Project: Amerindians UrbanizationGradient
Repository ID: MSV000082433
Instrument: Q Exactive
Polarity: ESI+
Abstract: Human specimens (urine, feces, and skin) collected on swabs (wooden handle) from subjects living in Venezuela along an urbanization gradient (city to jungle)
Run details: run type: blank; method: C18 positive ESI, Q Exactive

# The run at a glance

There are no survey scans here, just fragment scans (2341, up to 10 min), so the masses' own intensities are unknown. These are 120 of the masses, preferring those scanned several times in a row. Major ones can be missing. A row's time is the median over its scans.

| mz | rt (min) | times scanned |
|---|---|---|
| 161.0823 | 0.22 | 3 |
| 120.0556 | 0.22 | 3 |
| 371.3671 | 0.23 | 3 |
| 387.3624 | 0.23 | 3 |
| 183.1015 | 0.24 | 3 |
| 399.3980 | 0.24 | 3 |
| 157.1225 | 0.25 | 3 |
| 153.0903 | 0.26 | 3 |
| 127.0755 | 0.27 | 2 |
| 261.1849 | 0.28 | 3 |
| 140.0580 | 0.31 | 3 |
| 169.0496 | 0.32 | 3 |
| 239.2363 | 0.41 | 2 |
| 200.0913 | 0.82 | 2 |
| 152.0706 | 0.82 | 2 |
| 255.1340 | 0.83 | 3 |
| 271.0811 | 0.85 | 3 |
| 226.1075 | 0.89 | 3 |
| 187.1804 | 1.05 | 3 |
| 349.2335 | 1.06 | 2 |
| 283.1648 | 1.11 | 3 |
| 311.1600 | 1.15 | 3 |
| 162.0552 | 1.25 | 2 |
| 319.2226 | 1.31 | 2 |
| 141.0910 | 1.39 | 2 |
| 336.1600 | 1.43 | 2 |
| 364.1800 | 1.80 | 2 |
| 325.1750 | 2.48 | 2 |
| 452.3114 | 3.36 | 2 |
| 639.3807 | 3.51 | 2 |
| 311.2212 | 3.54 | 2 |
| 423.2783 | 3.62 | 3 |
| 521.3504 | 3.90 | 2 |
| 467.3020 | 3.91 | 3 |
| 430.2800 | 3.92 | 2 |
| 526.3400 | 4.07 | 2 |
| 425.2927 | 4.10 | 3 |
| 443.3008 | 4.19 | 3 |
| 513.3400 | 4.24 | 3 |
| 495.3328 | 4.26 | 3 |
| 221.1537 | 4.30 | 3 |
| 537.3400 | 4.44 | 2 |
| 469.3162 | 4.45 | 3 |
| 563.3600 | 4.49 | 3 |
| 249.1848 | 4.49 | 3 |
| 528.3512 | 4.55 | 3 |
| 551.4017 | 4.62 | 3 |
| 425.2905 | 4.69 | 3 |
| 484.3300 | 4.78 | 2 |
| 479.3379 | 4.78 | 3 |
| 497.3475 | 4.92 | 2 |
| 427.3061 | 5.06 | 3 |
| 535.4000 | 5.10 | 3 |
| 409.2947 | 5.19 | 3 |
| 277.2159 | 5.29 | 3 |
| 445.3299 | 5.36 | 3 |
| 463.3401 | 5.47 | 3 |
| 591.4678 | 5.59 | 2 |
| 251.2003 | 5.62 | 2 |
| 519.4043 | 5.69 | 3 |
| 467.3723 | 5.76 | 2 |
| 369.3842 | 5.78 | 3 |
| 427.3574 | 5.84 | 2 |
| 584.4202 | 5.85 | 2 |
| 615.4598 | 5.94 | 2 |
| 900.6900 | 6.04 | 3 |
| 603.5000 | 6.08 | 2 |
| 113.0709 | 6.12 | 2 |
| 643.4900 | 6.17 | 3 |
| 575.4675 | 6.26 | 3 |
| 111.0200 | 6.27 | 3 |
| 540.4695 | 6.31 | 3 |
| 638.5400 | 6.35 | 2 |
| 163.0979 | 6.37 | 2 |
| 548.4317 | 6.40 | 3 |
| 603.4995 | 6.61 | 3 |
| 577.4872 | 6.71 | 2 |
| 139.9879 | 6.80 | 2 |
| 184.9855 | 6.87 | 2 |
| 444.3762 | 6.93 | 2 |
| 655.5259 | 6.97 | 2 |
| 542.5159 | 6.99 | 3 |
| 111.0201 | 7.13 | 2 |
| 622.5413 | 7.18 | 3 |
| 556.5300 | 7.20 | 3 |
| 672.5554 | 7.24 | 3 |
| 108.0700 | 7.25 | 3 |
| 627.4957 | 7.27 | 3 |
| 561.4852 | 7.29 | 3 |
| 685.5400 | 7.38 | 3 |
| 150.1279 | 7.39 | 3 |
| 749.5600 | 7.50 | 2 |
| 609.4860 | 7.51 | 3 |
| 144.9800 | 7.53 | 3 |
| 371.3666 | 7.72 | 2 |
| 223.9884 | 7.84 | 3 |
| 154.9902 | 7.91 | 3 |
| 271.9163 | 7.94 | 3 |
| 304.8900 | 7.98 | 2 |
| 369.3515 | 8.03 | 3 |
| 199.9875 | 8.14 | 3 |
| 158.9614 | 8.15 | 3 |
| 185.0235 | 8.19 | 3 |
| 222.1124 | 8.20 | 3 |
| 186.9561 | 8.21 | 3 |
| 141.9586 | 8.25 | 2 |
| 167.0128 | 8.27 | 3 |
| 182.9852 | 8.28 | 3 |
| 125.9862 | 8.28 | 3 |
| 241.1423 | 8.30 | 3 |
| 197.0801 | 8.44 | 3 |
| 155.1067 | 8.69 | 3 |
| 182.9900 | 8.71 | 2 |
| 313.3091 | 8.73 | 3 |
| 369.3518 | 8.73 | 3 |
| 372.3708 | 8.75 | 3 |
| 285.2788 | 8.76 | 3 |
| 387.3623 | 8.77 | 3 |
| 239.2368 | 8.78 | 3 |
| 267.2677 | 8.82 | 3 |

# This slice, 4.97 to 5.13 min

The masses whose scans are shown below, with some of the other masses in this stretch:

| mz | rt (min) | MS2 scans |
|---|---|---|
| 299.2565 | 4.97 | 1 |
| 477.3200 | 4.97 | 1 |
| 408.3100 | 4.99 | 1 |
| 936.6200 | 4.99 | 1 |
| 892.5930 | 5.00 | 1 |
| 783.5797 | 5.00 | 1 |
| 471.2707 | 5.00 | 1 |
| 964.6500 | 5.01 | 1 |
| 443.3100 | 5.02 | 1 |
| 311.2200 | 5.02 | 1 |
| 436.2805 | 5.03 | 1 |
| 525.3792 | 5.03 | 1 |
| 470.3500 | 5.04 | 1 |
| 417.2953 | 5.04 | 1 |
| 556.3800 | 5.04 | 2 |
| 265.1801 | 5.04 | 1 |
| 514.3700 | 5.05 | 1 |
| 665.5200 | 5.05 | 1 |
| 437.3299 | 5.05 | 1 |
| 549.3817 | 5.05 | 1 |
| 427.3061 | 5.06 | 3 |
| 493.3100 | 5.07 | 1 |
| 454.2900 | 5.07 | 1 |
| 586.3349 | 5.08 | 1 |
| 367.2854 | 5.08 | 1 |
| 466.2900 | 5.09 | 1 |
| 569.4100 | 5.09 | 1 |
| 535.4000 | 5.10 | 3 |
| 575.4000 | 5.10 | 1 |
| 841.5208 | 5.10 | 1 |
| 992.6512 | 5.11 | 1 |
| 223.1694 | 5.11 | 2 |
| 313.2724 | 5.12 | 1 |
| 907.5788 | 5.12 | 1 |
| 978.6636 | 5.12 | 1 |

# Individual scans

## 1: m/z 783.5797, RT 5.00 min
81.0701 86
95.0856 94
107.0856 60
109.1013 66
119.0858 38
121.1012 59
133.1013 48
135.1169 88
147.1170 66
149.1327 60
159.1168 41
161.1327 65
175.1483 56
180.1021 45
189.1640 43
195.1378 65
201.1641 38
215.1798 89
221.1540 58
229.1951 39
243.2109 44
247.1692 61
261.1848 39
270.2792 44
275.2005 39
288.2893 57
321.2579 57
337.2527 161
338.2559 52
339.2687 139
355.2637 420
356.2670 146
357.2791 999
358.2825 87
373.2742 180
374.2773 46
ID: [M+H]+ of C48H78O8; a weak lead is CC(CCC(=O)O)C1CCC2C3C(O)CC4CC(OC(=O)CCC(C)C5CCC6C7C(O)CC8CC(O)CCC8(C)C7CC(O)C56C)CCC4(C)C3CCC12C or something close to it.
Peaks: 373.2742 = C24H37O3+ | 357.2791 = C24H37O2+ | 355.2637 = C24H35O2+ | 339.2687 = C24H35O+ | 337.2527 = C24H33O+ | 321.2579 = C24H33+ | 247.1692 = C16H23O2+ | 243.2109 = C18H27+ | 221.1540 = C14H21O2+ | 215.1798 = C16H23+ | 195.1378 = C12H19O2+ | 189.1640 = C14H21+ | 175.1483 = C13H19+ | 161.1327 = C12H17+ | 159.1168 = C12H15+ | 149.1327 = C11H17+ | 109.1013 = C8H13+ | 107.0856 = C8H11+ | 95.0856 = C7H11+ | 81.0701 = C6H9+
Candidates for C48H78O8 [M+H]+, with the chance of each: CC(CCC(=O)O)C1CCC2C3C(O)CC4CC(OC(=O)CCC(C)C5CCC6C7C(O)CC8CC(O)CCC8(C)C7CC(O)C56C)CCC4(C)C3CCC12C (0.38) | CC(CCC(=O)OC1CCC2(C)C(C1)CC(O)C1C2CC(O)C2(C)C(C(C)CCC(=O)O)CCC12)C1CCC2C3CCC4CC(O)CCC4(C)C3CC(O)C12C (0.10) | CC(CCC(=O)OC1CCC2(C)C(C1)CC(O)C1C2CC(O)C2(C)C(C(C)CCC(=O)O)CCC12)C1CCC2C3C(O)CC4CC(O)CCC4(C)C3CCC12C (0.07) | none of these (0.45)

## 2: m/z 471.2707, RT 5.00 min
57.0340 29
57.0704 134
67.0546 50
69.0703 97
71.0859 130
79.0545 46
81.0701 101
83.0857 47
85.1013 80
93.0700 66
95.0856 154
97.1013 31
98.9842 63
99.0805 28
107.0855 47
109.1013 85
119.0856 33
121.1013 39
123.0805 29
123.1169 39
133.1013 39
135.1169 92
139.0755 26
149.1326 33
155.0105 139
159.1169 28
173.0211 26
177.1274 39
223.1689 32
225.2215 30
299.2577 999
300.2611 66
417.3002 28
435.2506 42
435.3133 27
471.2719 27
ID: Lipid LPG 15:0 (C21H43O9P, [M+H]+); chains and positions are not fixed.
Peaks: 471.2719 = C21H44O9P+ (precursor) | 435.2506 = C21H40O7P+ | 299.2577 = C18H35O3+ | 155.0105 = C3H8O5P+ | 109.1013 = C8H13+ | 107.0855 = C8H11+ | 98.9842 = H4O4P+ | 95.0856 = C7H11+ | 93.0700 = C7H9+ | 85.1013 = C6H13+ | 83.0857 = C6H11+ | 81.0701 = C6H9+ | 79.0545 = C6H7+ | 71.0859 = C5H11+ | 69.0703 = C5H9+ | 67.0546 = C5H7+ | 57.0704 = C4H9+

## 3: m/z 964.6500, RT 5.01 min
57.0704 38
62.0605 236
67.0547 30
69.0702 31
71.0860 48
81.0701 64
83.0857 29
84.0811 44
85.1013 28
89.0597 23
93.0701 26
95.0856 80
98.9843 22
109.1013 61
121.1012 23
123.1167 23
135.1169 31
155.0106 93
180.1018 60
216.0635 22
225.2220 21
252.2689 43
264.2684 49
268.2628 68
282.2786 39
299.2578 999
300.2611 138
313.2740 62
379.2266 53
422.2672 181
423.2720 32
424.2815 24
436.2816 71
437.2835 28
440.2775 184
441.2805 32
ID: Small ions: 109.1013 C8H13+, 95.0856 C7H11+, 81.0701 C6H9+, 62.0605 C2H8NO+. No confident formula. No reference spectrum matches.

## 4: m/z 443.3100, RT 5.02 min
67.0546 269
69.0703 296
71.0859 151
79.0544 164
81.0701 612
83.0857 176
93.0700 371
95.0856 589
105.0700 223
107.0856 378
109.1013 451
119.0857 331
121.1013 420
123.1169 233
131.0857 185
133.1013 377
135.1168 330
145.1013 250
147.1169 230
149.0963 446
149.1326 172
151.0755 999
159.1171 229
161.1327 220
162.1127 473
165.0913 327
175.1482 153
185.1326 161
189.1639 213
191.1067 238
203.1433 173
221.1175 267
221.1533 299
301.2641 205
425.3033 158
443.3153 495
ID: Small ions: 161.1327 C12H17+, 159.1171 C12H15+, 149.1326 C11H17+, 145.1013 C11H13+, 131.0857 C10H11+, 123.1169 C9H15+, 119.0857 C9H11+, 109.1013 C8H13+, 107.0856 C8H11+, 105.0700 C8H9+, 95.0856 C7H11+, 93.0700 C7H9+, 83.0857 C6H11+, 81.0701 C6H9+, 79.0544 C6H7+, 71.0859 C5H11+, 69.0703 C5H9+, 67.0546 C5H7+. Candidate ion formulas, none certain: C23H43N2O6+, score 0.46. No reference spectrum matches.

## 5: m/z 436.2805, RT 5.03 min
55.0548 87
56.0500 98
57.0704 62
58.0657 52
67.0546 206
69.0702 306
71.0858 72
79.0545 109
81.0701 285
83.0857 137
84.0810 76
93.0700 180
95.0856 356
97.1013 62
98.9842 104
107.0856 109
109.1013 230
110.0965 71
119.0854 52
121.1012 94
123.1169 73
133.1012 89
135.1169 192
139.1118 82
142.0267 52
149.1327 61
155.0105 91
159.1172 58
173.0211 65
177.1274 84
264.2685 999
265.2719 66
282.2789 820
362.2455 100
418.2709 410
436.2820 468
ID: Probably LPE O-16:2, C21H42NO6P, as [M+H]+.
Peaks: 436.2820 = C21H43NO6P+ (precursor) | 418.2709 = C21H41NO5P+ | 362.2455 = C18H37NO4P+ | 282.2789 = C18H36NO+ | 264.2685 = C18H34N+ | 177.1274 = C12H17O+ | 173.0211 = C3H10O6P+ | 159.1172 = C12H15+ | 155.0105 = C3H8O5P+ | 149.1327 = C11H17+ | 142.0267 = C2H9NO4P+ | 139.1118 = C9H15O+ | 123.1169 = C9H15+ | 119.0854 = C9H11+ | 110.0965 = C7H12N+ | 109.1013 = C8H13+ | 107.0856 = C8H11+ | 98.9842 = H4O4P+ | 97.1013 = C7H13+ | 95.0856 = C7H11+ | 93.0700 = C7H9+ | 84.0810 = C5H10N+ | 83.0857 = C6H11+ | 81.0701 = C6H9+ | 79.0545 = C6H7+ | 71.0858 = C5H11+ | 69.0702 = C5H9+ | 67.0546 = C5H7+ | 58.0657 = C3H8N+ | 57.0704 = C4H9+ | 56.0500 = C3H6N+ | 55.0548 = C4H7+

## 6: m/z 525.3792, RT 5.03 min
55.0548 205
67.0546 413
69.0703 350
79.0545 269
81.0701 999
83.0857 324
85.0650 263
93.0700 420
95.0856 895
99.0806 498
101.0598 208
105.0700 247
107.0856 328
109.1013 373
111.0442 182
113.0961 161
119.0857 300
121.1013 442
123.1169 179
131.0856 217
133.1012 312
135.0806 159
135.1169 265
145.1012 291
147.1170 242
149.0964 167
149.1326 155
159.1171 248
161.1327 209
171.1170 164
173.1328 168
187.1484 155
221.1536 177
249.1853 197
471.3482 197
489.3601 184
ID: Best ion formula, uncertain: C30H53O7+.
Peaks: 489.3601 = C30H49O5+ | 471.3482 = C30H47O4+ | 249.1853 = C16H25O2+ | 221.1536 = C14H21O2+ | 187.1484 = C14H19+ | 173.1328 = C13H17+ | 171.1170 = C13H15+ | 161.1327 = C12H17+ | 159.1171 = C12H15+ | 149.1326 = C11H17+ | 149.0964 = C10H13O+ | 145.1012 = C11H13+ | 135.0806 = C9H11O+ | 131.0856 = C10H11+ | 123.1169 = C9H15+ | 119.0857 = C9H11+ | 113.0961 = C7H13O+ | 111.0442 = C6H7O2+ | 109.1013 = C8H13+ | 107.0856 = C8H11+ | 105.0700 = C8H9+ | 101.0598 = C5H9O2+ | 99.0806 = C6H11O+ | 95.0856 = C7H11+ | 93.0700 = C7H9+ | 85.0650 = C5H9O+ | 83.0857 = C6H11+ | 81.0701 = C6H9+ | 79.0545 = C6H7+ | 69.0703 = C5H9+ | 67.0546 = C5H7+ | 55.0548 = C4H7+
Candidates for C30H52O7 [M+H]+, with the chance of each: Cubensic acid, CCC(C)CC(C=C(C)C(O)C(C)C=CC(O)C(C)C=CC(O)C(C)C=C(C)C(O)C(C)C(=O)O)CO (0.10) | none of these (0.90)

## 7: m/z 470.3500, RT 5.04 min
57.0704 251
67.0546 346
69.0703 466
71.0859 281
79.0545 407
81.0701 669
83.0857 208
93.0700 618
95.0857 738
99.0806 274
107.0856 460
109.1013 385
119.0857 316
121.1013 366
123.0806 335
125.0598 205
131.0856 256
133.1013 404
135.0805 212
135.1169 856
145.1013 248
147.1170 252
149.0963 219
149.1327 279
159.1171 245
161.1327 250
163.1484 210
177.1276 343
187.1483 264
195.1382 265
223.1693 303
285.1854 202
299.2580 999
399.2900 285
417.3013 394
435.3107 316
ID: Small ions: 163.1484 C12H19+, 161.1327 C12H17+, 159.1171 C12H15+, 149.1327 C11H17+, 145.1013 C11H13+, 131.0856 C10H11+, 119.0857 C9H11+, 109.1013 C8H13+, 107.0856 C8H11+, 95.0857 C7H11+, 93.0700 C7H9+, 83.0857 C6H11+, 81.0701 C6H9+, 79.0545 C6H7+, 71.0859 C5H11+, 69.0703 C5H9+, 67.0546 C5H7+, 57.0704 C4H9+. Candidate ion formulas, none certain: C26H48NO6+, score 0.27. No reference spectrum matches.

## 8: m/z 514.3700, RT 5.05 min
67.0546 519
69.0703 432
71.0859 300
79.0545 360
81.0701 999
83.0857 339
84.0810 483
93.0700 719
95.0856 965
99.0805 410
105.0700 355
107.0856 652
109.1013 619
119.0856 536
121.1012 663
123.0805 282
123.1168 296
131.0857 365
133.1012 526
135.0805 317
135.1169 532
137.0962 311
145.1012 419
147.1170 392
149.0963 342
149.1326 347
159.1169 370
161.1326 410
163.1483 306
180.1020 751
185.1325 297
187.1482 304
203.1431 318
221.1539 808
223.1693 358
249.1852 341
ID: Small ions: 163.1483 C12H19+, 161.1326 C12H17+, 159.1169 C12H15+, 149.1326 C11H17+, 145.1012 C11H13+, 131.0857 C10H11+, 123.1168 C9H15+, 119.0856 C9H11+, 109.1013 C8H13+, 107.0856 C8H11+, 105.0700 C8H9+, 95.0856 C7H11+, 93.0700 C7H9+, 84.0810 C5H10N+, 83.0857 C6H11+, 81.0701 C6H9+, 79.0545 C6H7+, 71.0859 C5H11+, 69.0703 C5H9+, 67.0546 C5H7+. Often a marker: 84.0810 (lysine or pipecolate immonium); isomers are possible. Candidate ion formulas, none certain: C35H48NO2+, score 0.18. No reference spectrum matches.

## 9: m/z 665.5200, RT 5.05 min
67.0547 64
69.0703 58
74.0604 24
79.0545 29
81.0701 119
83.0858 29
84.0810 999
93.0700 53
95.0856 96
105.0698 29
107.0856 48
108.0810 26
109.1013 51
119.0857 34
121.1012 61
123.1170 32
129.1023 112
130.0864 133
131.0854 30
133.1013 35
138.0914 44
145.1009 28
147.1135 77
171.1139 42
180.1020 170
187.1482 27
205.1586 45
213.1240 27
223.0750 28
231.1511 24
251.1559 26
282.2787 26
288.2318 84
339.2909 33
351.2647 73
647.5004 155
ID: Small ions: 109.1013 C8H13+, 95.0856 C7H11+, 93.0700 C7H9+, 84.0810 C5H10N+, 81.0701 C6H9+, 69.0703 C5H9+, 67.0547 C5H7+. Often a marker: 84.0810 (lysine or pipecolate immonium); isomers are possible. No confident formula. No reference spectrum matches.

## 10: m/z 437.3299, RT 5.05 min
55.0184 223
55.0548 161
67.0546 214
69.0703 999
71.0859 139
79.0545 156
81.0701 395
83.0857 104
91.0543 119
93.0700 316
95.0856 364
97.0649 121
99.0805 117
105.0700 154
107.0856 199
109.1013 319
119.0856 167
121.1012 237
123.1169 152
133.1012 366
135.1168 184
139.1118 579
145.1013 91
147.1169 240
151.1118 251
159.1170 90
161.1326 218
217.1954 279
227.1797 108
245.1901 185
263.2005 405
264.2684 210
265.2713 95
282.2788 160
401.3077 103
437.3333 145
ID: Mass differences fit 2 H2O to 401.3077. Small ions: 161.1326 C12H17+, 159.1170 C12H15+, 145.1013 C11H13+, 123.1169 C9H15+, 119.0856 C9H11+, 109.1013 C8H13+, 107.0856 C8H11+, 105.0700 C8H9+, 95.0856 C7H11+, 93.0700 C7H9+, 91.0543 C7H7+, 83.0857 C6H11+, 81.0701 C6H9+, 79.0545 C6H7+, 71.0859 C5H11+, 69.0703 C5H9+, 67.0546 C5H7+, 55.0548 C4H7+, 55.0184 C3H3O+. No confident formula. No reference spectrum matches.

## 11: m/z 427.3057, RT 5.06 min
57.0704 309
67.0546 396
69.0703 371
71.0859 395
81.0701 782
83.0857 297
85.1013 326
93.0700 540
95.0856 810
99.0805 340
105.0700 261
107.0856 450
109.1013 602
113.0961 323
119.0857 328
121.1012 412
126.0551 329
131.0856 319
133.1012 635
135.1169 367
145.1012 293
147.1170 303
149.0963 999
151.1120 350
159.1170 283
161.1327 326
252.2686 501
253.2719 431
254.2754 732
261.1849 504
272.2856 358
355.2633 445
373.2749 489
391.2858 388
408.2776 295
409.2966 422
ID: Best ion formula, uncertain: C24H43O6+. Another ion of the same compound would help confirm this.
Peaks: 409.2966 = C24H41O5+ | 391.2858 = C24H39O4+ | 373.2749 = C24H37O3+ | 355.2633 = C24H35O2+ | 161.1327 = C12H17+ | 159.1170 = C12H15+ | 151.1120 = C10H15O+ | 149.0963 = C10H13O+ | 145.1012 = C11H13+ | 131.0856 = C10H11+ | 119.0857 = C9H11+ | 113.0961 = C7H13O+ | 109.1013 = C8H13+ | 107.0856 = C8H11+ | 105.0700 = C8H9+ | 99.0805 = C6H11O+ | 95.0856 = C7H11+ | 93.0700 = C7H9+ | 85.1013 = C6H13+ | 83.0857 = C6H11+ | 81.0701 = C6H9+ | 71.0859 = C5H11+ | 69.0703 = C5H9+ | 67.0546 = C5H7+ | 57.0704 = C4H9+

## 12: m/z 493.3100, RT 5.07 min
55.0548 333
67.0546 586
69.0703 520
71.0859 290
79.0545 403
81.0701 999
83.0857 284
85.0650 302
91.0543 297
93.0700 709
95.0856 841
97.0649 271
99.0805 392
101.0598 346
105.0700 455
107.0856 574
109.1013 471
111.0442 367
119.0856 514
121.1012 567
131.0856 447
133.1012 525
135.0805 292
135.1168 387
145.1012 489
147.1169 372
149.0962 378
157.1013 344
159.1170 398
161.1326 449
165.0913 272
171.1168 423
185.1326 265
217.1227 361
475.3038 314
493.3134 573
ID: Small ions: 171.1168 C13H15+, 161.1326 C12H17+, 159.1170 C12H15+, 157.1013 C12H13+, 145.1012 C11H13+, 131.0856 C10H11+, 119.0856 C9H11+, 109.1013 C8H13+, 107.0856 C8H11+, 105.0700 C8H9+, 95.0856 C7H11+, 93.0700 C7H9+, 91.0543 C7H7+, 83.0857 C6H11+, 81.0701 C6H9+, 79.0545 C6H7+, 71.0859 C5H11+, 69.0703 C5H9+, 67.0546 C5H7+, 55.0548 C4H7+. Often a marker: 91.0543 (benzyl or tropylium); isomers are possible. Candidate ion formulas, none certain: C27H45N2O4S+, score 0.23; C35H41O2+, score 0.21. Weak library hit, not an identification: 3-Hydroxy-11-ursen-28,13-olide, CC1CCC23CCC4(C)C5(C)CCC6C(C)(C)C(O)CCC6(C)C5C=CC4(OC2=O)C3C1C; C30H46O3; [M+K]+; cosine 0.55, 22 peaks.

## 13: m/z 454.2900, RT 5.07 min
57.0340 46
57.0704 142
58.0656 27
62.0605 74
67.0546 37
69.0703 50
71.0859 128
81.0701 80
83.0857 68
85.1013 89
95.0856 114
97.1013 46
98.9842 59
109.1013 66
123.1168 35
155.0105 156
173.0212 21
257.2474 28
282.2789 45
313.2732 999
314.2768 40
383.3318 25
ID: Lipid: LPE 16:0 (C21H44NO7P, [M+H]+).
Peaks: 313.2732 = C19H37O3+ | 282.2789 = C18H36NO+ | 155.0105 = C3H8O5P+ | 109.1013 = C8H13+ | 98.9842 = H4O4P+ | 97.1013 = C7H13+ | 95.0856 = C7H11+ | 85.1013 = C6H13+ | 83.0857 = C6H11+ | 81.0701 = C6H9+ | 71.0859 = C5H11+ | 69.0703 = C5H9+ | 62.0605 = C2H8NO+ | 57.0704 = C4H9+ | 57.0340 = C3H5O+

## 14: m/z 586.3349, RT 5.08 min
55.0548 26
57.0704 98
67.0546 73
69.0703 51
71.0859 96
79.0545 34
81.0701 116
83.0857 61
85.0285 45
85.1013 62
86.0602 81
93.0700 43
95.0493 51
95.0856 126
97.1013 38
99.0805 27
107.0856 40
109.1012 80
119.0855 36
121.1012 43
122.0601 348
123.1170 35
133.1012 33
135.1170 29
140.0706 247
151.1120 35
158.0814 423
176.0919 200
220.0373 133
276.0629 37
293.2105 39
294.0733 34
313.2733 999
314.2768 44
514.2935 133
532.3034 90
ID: Likely formula C26H52NO11P ([M+H]+, ion C26H53NO11P+).
Peaks: 532.3034 = C26H47NO8P+ | 514.2935 = C26H45NO7P+ | 313.2733 = C19H37O3+ | 220.0373 = C7H11NO5P+ | 176.0919 = C7H14NO4+ | 158.0814 = C7H12NO3+ | 140.0706 = C7H10NO2+ | 122.0601 = C7H8NO+ | 109.1012 = C8H13+ | 107.0856 = C8H11+ | 95.0856 = C7H11+ | 95.0493 = C6H7O+ | 93.0700 = C7H9+ | 86.0602 = C4H8NO+ | 85.1013 = C6H13+ | 85.0285 = C4H5O2+ | 83.0857 = C6H11+ | 81.0701 = C6H9+ | 71.0859 = C5H11+ | 69.0703 = C5H9+ | 67.0546 = C5H7+ | 57.0704 = C4H9+

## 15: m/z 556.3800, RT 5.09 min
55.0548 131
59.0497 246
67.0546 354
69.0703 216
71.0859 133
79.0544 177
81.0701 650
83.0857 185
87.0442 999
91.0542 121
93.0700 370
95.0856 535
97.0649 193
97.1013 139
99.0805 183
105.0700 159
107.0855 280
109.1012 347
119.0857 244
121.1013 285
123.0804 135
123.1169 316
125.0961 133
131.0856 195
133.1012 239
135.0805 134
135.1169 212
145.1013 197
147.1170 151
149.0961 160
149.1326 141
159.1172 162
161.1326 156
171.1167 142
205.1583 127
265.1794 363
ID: Small ions: 171.1167 C13H15+, 161.1326 C12H17+, 159.1172 C12H15+, 149.1326 C11H17+, 145.1013 C11H13+, 131.0856 C10H11+, 123.1169 C9H15+, 119.0857 C9H11+, 109.1012 C8H13+, 107.0855 C8H11+, 105.0700 C8H9+, 97.1013 C7H13+, 95.0856 C7H11+, 93.0700 C7H9+, 91.0542 C7H7+, 87.0442 C4H7O2+, 83.0857 C6H11+, 81.0701 C6H9+, 79.0544 C6H7+, 71.0859 C5H11+, 69.0703 C5H9+, 67.0546 C5H7+, 59.0497 C3H7O+, 55.0548 C4H7+. Candidate ion formulas, none certain: C37H50NO3+, score 0.18. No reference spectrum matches.

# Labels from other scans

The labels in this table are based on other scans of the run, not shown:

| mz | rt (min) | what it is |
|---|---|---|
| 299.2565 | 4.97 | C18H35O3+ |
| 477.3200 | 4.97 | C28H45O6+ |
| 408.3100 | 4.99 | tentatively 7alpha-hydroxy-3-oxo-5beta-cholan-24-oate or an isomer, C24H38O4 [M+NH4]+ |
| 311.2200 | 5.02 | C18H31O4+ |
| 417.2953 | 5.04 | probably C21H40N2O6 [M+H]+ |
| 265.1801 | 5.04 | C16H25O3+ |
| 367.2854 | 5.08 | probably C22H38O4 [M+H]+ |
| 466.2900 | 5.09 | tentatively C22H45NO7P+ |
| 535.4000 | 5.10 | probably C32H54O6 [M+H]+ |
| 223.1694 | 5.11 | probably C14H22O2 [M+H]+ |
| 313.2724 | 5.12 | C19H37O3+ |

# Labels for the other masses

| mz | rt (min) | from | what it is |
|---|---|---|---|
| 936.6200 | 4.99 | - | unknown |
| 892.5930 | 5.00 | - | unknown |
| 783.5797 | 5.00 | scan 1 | tentatively CC(CCC(=O)O)C1CCC2C3C(O)CC4CC(OC(=O)CCC(C)C5CCC6C7C(O)CC8CC(O)CCC8(C)C7CC(O)C56C)CCC4(C)C3CCC12C or an isomer, C48H78O8 [M+H]+ |
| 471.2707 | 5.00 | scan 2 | LPG 15:0, C21H43O9P [M+H]+ |
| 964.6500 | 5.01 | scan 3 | unknown |
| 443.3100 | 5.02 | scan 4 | unknown |
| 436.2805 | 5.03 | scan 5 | likely LPE O-16:2, C21H42NO6P [M+H]+ |
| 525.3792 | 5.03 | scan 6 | tentatively C30H53O7+ |
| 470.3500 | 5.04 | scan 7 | unknown |
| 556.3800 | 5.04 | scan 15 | unknown |
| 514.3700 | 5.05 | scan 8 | unknown |
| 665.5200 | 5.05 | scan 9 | unknown |
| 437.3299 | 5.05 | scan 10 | unknown |
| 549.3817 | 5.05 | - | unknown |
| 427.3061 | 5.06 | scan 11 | tentatively C24H43O6+ |
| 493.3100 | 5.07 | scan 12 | unknown |
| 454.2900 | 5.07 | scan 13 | LPE 16:0, C21H44NO7P [M+H]+ |
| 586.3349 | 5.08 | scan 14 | probably C26H52NO11P [M+H]+ |
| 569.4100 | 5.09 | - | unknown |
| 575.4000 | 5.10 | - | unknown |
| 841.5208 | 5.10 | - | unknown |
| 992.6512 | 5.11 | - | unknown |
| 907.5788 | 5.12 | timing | probably [2M+H]+ of the molecule that gives 454.2900 (LPE 16:0) |
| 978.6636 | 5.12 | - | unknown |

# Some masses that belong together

- At 5.07 min, 2 masses probably come from one molecule, LPE 16:0 (C21H44NO7P): 454.2900 [M+H]+ and 907.5788 [2M+H]+.